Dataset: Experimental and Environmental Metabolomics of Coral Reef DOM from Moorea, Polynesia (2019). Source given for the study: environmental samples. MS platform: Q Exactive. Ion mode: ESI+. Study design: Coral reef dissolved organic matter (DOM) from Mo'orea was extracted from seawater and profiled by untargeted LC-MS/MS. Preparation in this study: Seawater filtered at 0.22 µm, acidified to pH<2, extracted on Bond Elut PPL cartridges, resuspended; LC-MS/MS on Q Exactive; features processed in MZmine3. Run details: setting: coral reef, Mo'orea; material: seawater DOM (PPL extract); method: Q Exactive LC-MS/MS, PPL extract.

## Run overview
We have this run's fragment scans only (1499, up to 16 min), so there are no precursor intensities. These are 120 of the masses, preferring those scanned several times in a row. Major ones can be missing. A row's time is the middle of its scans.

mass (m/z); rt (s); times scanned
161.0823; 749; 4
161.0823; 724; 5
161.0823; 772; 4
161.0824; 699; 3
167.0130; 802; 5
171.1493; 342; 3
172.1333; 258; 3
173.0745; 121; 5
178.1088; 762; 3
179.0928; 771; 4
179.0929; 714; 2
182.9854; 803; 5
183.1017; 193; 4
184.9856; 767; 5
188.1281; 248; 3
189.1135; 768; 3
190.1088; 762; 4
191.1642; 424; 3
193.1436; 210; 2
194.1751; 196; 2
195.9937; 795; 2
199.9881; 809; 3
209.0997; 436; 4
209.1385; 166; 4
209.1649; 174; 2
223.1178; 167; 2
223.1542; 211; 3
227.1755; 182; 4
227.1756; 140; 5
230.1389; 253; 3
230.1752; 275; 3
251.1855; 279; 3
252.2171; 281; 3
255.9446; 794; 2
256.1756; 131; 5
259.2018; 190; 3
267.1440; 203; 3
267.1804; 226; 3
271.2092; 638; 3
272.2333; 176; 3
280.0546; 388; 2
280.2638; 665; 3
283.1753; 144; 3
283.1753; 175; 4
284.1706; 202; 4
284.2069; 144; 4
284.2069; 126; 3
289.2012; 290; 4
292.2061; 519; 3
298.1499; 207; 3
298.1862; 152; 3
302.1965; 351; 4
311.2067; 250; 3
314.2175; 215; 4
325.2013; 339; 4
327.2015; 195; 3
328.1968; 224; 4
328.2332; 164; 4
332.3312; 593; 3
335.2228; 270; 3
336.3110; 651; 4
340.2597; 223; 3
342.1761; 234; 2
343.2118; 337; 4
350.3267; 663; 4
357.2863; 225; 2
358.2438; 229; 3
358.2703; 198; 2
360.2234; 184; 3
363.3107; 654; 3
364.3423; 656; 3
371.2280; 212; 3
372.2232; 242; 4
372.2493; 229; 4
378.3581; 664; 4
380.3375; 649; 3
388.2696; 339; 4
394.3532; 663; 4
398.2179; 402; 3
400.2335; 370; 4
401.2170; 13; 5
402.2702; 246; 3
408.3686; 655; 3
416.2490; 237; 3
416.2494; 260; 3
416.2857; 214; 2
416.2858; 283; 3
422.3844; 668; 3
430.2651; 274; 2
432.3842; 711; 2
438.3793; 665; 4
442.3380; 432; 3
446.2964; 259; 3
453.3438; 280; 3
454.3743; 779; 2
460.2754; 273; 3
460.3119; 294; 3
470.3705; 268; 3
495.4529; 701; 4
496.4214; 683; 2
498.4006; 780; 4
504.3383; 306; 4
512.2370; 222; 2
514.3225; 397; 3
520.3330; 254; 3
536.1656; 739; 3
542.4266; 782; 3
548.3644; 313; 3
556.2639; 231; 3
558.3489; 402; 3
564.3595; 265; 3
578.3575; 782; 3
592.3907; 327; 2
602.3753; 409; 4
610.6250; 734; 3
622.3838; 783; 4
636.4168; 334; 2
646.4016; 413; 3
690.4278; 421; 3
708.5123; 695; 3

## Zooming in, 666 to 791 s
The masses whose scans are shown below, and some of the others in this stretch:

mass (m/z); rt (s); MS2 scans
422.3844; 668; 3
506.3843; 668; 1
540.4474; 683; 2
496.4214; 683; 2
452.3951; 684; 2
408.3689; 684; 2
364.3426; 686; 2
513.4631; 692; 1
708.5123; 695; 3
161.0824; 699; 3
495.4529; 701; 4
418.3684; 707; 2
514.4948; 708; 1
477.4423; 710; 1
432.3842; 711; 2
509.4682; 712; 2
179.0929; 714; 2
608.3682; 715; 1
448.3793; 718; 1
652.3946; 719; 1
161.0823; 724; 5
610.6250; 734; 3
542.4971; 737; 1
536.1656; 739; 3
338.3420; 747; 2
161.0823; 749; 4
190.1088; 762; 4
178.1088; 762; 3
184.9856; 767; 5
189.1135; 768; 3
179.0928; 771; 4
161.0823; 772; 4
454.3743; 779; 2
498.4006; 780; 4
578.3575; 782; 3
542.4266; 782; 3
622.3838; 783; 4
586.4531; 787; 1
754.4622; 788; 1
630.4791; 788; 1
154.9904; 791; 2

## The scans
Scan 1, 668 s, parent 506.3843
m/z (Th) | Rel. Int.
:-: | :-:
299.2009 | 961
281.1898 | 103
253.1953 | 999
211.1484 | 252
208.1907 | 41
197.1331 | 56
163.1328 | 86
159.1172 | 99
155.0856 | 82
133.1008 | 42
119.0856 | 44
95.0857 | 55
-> Ion formula probably C30H52NO5+. Confidence 0.63.
Peak assignments: 95.0857 = C7H11+; 119.0856 = C9H11+; 133.1008 = C10H13+; 155.0856 = C12H11+; 159.1172 = C12H15+; 163.1328 = C8H19O3+; 197.1331 = C15H17+; 211.1484 = C16H19+; 253.1953 = C19H25+

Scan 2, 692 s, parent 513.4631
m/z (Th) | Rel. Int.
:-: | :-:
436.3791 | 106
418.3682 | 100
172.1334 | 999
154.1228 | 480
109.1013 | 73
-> Likely formula C30H57NO4 ([M+NH4]+, ion C30H61N2O4+). Confidence 0.83.
Peak assignments: 109.1013 = C8H13+; 154.1228 = C9H16NO+; 172.1334 = C9H18NO2+; 418.3682 = C27H48NO2+; 436.3791 = C27H50NO3+

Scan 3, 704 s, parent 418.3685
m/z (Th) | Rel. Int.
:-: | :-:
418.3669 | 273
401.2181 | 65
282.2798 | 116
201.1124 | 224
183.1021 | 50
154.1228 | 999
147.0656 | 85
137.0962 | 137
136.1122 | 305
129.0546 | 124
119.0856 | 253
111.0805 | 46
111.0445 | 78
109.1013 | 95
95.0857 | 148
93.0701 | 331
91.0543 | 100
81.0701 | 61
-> Ion formula probably C27H48NO2+. Confidence 0.60.
Peak assignments: 81.0701 = C6H9+; 91.0543 = C7H7+; 93.0701 = C7H9+; 95.0857 = C7H11+; 109.1013 = C8H13+; 111.0445 = C6H7O2+; 111.0805 = C7H11O+; 119.0856 = C9H11+; 136.1122 = C9H14N+; 137.0962 = C9H13O+; 154.1228 = C9H16NO+; 282.2798 = C18H36NO+; 418.3669 = C27H48NO2+ (precursor)

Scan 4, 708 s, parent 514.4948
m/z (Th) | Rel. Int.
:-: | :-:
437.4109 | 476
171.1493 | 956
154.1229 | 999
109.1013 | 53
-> Small ions: 171.1493 C9H19N2O+, 154.1229 C9H16NO+, 109.1013 C8H13+. Candidate ion formulas, none certain: C30H64N3O3+, score 0.44. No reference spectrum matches.

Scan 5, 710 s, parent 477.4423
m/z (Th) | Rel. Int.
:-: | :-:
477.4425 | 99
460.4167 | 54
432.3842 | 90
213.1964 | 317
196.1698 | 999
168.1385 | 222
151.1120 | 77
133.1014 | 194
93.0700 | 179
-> Composition C30H57N2O2+; not identified further. Confidence 0.96.
Peak assignments: 93.0700 = C7H9+; 133.1014 = C10H13+; 151.1120 = C10H15O+; 168.1385 = C10H18NO+; 196.1698 = C12H22NO+; 213.1964 = C12H25N2O+; 432.3842 = C28H50NO2+ (loss of C2H7N); 460.4167 = C30H54NO2+ (loss of NH3); 477.4425 = C30H57N2O2+ (precursor)

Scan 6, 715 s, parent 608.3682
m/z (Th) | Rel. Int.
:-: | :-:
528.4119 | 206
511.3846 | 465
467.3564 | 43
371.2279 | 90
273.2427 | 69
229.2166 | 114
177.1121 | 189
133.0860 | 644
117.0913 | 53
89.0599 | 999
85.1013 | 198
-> Precursor loses SO3 to 528.4119. Small ions: 133.0860 C6H13O3+, 117.0913 C6H13O2+, 89.0599 C4H9O2+, 85.1013 C6H13+. No confident formula. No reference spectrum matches.

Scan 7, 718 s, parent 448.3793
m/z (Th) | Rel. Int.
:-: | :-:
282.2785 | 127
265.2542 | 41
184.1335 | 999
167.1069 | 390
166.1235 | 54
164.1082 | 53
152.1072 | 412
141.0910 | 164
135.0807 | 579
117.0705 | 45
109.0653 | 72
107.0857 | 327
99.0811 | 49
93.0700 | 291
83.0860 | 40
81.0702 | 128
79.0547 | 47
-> Ion formula probably C28H50NO3+. Confidence 0.90.
Peak assignments: 79.0547 = C6H7+; 81.0702 = C6H9+; 83.0860 = C6H11+; 93.0700 = C7H9+; 99.0811 = C6H11O+; 107.0857 = C8H11+; 109.0653 = C7H9O+; 117.0705 = C9H9+; 135.0807 = C9H11O+; 141.0910 = C8H13O2+; 152.1072 = C9H14NO+; 166.1235 = C10H16NO+; 167.1069 = C10H15O2+; 184.1335 = C10H18NO2+; 282.2785 = C18H36NO+

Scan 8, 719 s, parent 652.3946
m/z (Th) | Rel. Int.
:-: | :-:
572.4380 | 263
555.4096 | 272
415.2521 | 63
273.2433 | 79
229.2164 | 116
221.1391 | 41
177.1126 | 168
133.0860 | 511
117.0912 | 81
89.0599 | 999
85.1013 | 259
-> Precursor loses SO3 to 572.4380. Small ions: 133.0860 C6H13O3+, 117.0912 C6H13O2+, 89.0599 C4H9O2+, 85.1013 C6H13+. No confident formula. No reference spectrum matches.

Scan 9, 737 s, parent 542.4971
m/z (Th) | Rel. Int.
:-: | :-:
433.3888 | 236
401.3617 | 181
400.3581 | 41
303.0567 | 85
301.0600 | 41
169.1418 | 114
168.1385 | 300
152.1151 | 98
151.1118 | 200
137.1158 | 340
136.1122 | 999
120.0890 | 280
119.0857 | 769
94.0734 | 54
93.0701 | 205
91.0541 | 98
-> Small ions: 168.1385 C10H18NO+, 151.1118 C10H15O+, 136.1122 C9H14N+, 119.0857 C9H11+, 93.0701 C7H9+, 91.0541 C7H7+. No confident formula. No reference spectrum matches.

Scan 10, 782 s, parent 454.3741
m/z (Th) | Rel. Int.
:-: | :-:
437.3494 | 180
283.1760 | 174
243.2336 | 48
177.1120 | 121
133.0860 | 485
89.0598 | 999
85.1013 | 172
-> [M+NH4]+ of C23H48O7; a weak lead is CCCCCCCCCCCOCCOCCOCCOCCOCCOCCO or something close to it. Confidence 0.66. Class: Organooxygen compounds.
Peak assignments: 85.1013 = C6H13+; 89.0598 = C4H9O2+; 133.0860 = C6H13O3+; 177.1120 = C8H17O4+; 283.1760 = C12H27O7+

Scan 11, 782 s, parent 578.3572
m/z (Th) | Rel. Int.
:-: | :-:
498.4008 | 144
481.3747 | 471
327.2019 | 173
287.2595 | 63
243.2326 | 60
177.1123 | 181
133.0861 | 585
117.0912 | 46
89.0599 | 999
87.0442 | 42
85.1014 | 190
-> Likely formula C25H52O11S ([M+NH4]+, ion C25H56NO11S+). Confidence 0.95.
Peak assignments: 85.1014 = C6H13+; 87.0442 = C4H7O2+; 89.0599 = C4H9O2+; 117.0912 = C6H13O2+; 133.0861 = C6H13O3+; 177.1123 = C8H17O4+; 243.2326 = C15H31O2+; 327.2019 = C14H31O8+; 481.3747 = C25H53O8+ (loss of H3NO3S)
Structure candidates for C25H52O11S [M+NH4]+, most likely first: 0.50 CCCCCCCCCCCOCCOCCOCCOCCOCCOCCOCCOS(=O)(=O)O; 0.50 none of these

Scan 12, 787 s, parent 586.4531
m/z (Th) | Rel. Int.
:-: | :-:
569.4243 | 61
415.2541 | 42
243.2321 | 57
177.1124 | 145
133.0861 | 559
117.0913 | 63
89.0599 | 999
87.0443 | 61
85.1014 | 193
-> Composition C29H64NO10+; not identified further. Confidence 1.00.
Peak assignments: 85.1014 = C6H13+; 87.0443 = C4H7O2+; 89.0599 = C4H9O2+; 117.0913 = C6H13O2+; 133.0861 = C6H13O3+; 177.1124 = C8H17O4+; 243.2321 = C15H31O2+; 415.2541 = C18H39O10+

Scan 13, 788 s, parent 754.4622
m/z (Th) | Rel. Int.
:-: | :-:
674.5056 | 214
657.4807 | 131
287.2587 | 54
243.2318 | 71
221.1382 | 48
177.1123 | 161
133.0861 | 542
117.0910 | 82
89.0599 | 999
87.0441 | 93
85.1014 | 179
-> Likely formula C33H68O15S ([M+NH4]+, ion C33H72NO15S+). Confidence 0.80.
Peak assignments: 85.1014 = C6H13+; 87.0441 = C4H7O2+; 89.0599 = C4H9O2+; 117.0910 = C6H13O2+; 133.0861 = C6H13O3+; 177.1123 = C8H17O4+; 221.1382 = C10H21O5+; 243.2318 = C15H31O2+; 287.2587 = C17H35O3+; 657.4807 = C33H69O12+ (loss of H3NO3S)
Structure candidates for C33H68O15S [M+NH4]+, most likely first: 0.16 CCCCCCCCCCCOCCOCCOCCOCCOCCOCCOCCOCCOCCOCCOCCOS(=O)(=O)O (in silico); 0.84 none of these

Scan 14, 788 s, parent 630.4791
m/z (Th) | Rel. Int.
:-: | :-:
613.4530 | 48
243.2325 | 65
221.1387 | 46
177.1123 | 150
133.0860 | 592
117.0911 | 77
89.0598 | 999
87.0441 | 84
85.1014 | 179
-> Composition C31H68NO11+; not identified further. Confidence 1.00. Class: Organooxygen compounds.
Peak assignments: 85.1014 = C6H13+; 87.0441 = C4H7O2+; 89.0598 = C4H9O2+; 117.0911 = C6H13O2+; 133.0860 = C6H13O3+; 177.1123 = C8H17O4+; 221.1387 = C10H21O5+; 243.2325 = C15H31O2+; 613.4530 = C31H65O11+ (loss of NH3)

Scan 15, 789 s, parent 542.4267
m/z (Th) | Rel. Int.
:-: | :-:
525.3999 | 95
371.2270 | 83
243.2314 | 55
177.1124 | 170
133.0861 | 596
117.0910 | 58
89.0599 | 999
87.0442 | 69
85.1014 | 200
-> Level 3: related to the [M+NH4]+ ion of Polidocanol, CCCCCCCCCCCCOCCOCCOCCOCCOCCOCCOCCOCCOCCO, with -C3H6O (-58.0419 Da). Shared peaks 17, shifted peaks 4. So [M+NH4]+ of C27H56O9. The formula is firmer than the structure.
Peak assignments: 85.1014 = C6H13+; 87.0442 = C4H7O2+; 89.0599 = C4H9O2+; 117.0910 = C6H13O2+; 133.0861 = C6H13O3+; 177.1124 = C8H17O4+; 243.2314 = C15H31O2+; 371.2270 = C16H35O9+; 525.3999 = C27H57O9+ (loss of NH3)

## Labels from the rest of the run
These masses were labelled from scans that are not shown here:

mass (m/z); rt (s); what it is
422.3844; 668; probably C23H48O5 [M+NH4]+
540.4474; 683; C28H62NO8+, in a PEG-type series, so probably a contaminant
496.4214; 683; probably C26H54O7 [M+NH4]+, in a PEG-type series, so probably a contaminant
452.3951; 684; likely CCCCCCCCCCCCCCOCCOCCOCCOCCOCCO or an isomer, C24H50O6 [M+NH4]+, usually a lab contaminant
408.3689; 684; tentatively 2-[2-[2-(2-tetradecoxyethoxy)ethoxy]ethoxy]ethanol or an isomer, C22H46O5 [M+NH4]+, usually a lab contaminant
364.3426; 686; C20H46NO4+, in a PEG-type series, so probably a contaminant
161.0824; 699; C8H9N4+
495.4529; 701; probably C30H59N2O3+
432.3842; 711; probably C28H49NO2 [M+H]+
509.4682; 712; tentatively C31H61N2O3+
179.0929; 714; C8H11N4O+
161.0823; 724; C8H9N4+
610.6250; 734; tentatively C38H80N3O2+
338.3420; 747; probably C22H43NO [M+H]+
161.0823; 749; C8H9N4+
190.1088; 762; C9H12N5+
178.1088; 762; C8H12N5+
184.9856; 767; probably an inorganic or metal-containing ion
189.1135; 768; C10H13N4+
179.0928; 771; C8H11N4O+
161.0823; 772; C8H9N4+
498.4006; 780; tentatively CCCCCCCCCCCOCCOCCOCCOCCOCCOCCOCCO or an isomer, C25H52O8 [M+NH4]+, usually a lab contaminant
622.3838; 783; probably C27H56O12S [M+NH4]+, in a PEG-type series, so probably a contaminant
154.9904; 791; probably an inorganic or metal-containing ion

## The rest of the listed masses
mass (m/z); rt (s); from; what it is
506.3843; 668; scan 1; tentatively C30H52NO5+
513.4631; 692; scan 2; probably C30H57NO4 [M+NH4]+
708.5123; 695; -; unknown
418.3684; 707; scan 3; tentatively C27H48NO2+
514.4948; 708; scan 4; unknown
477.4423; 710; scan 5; C30H57N2O2+
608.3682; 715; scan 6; unknown
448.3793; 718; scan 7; tentatively C28H50NO3+
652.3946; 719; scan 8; unknown
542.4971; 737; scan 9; unknown
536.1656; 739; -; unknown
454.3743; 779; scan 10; tentatively CCCCCCCCCCCOCCOCCOCCOCCOCCOCCO or an isomer, C23H48O7 [M+NH4]+, usually a lab contaminant
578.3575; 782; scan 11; probably C25H52O11S [M+NH4]+, in a PEG-type series, so probably a contaminant
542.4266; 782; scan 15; probably C27H56O9 [M+NH4]+, in a PEG-type series, so probably a contaminant
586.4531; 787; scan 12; C29H64NO10+, in a PEG-type series, so probably a contaminant
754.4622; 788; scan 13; probably C33H68O15S [M+NH4]+, in a PEG-type series, so probably a contaminant
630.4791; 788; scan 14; C31H68NO11+, in a PEG-type series, so probably a contaminant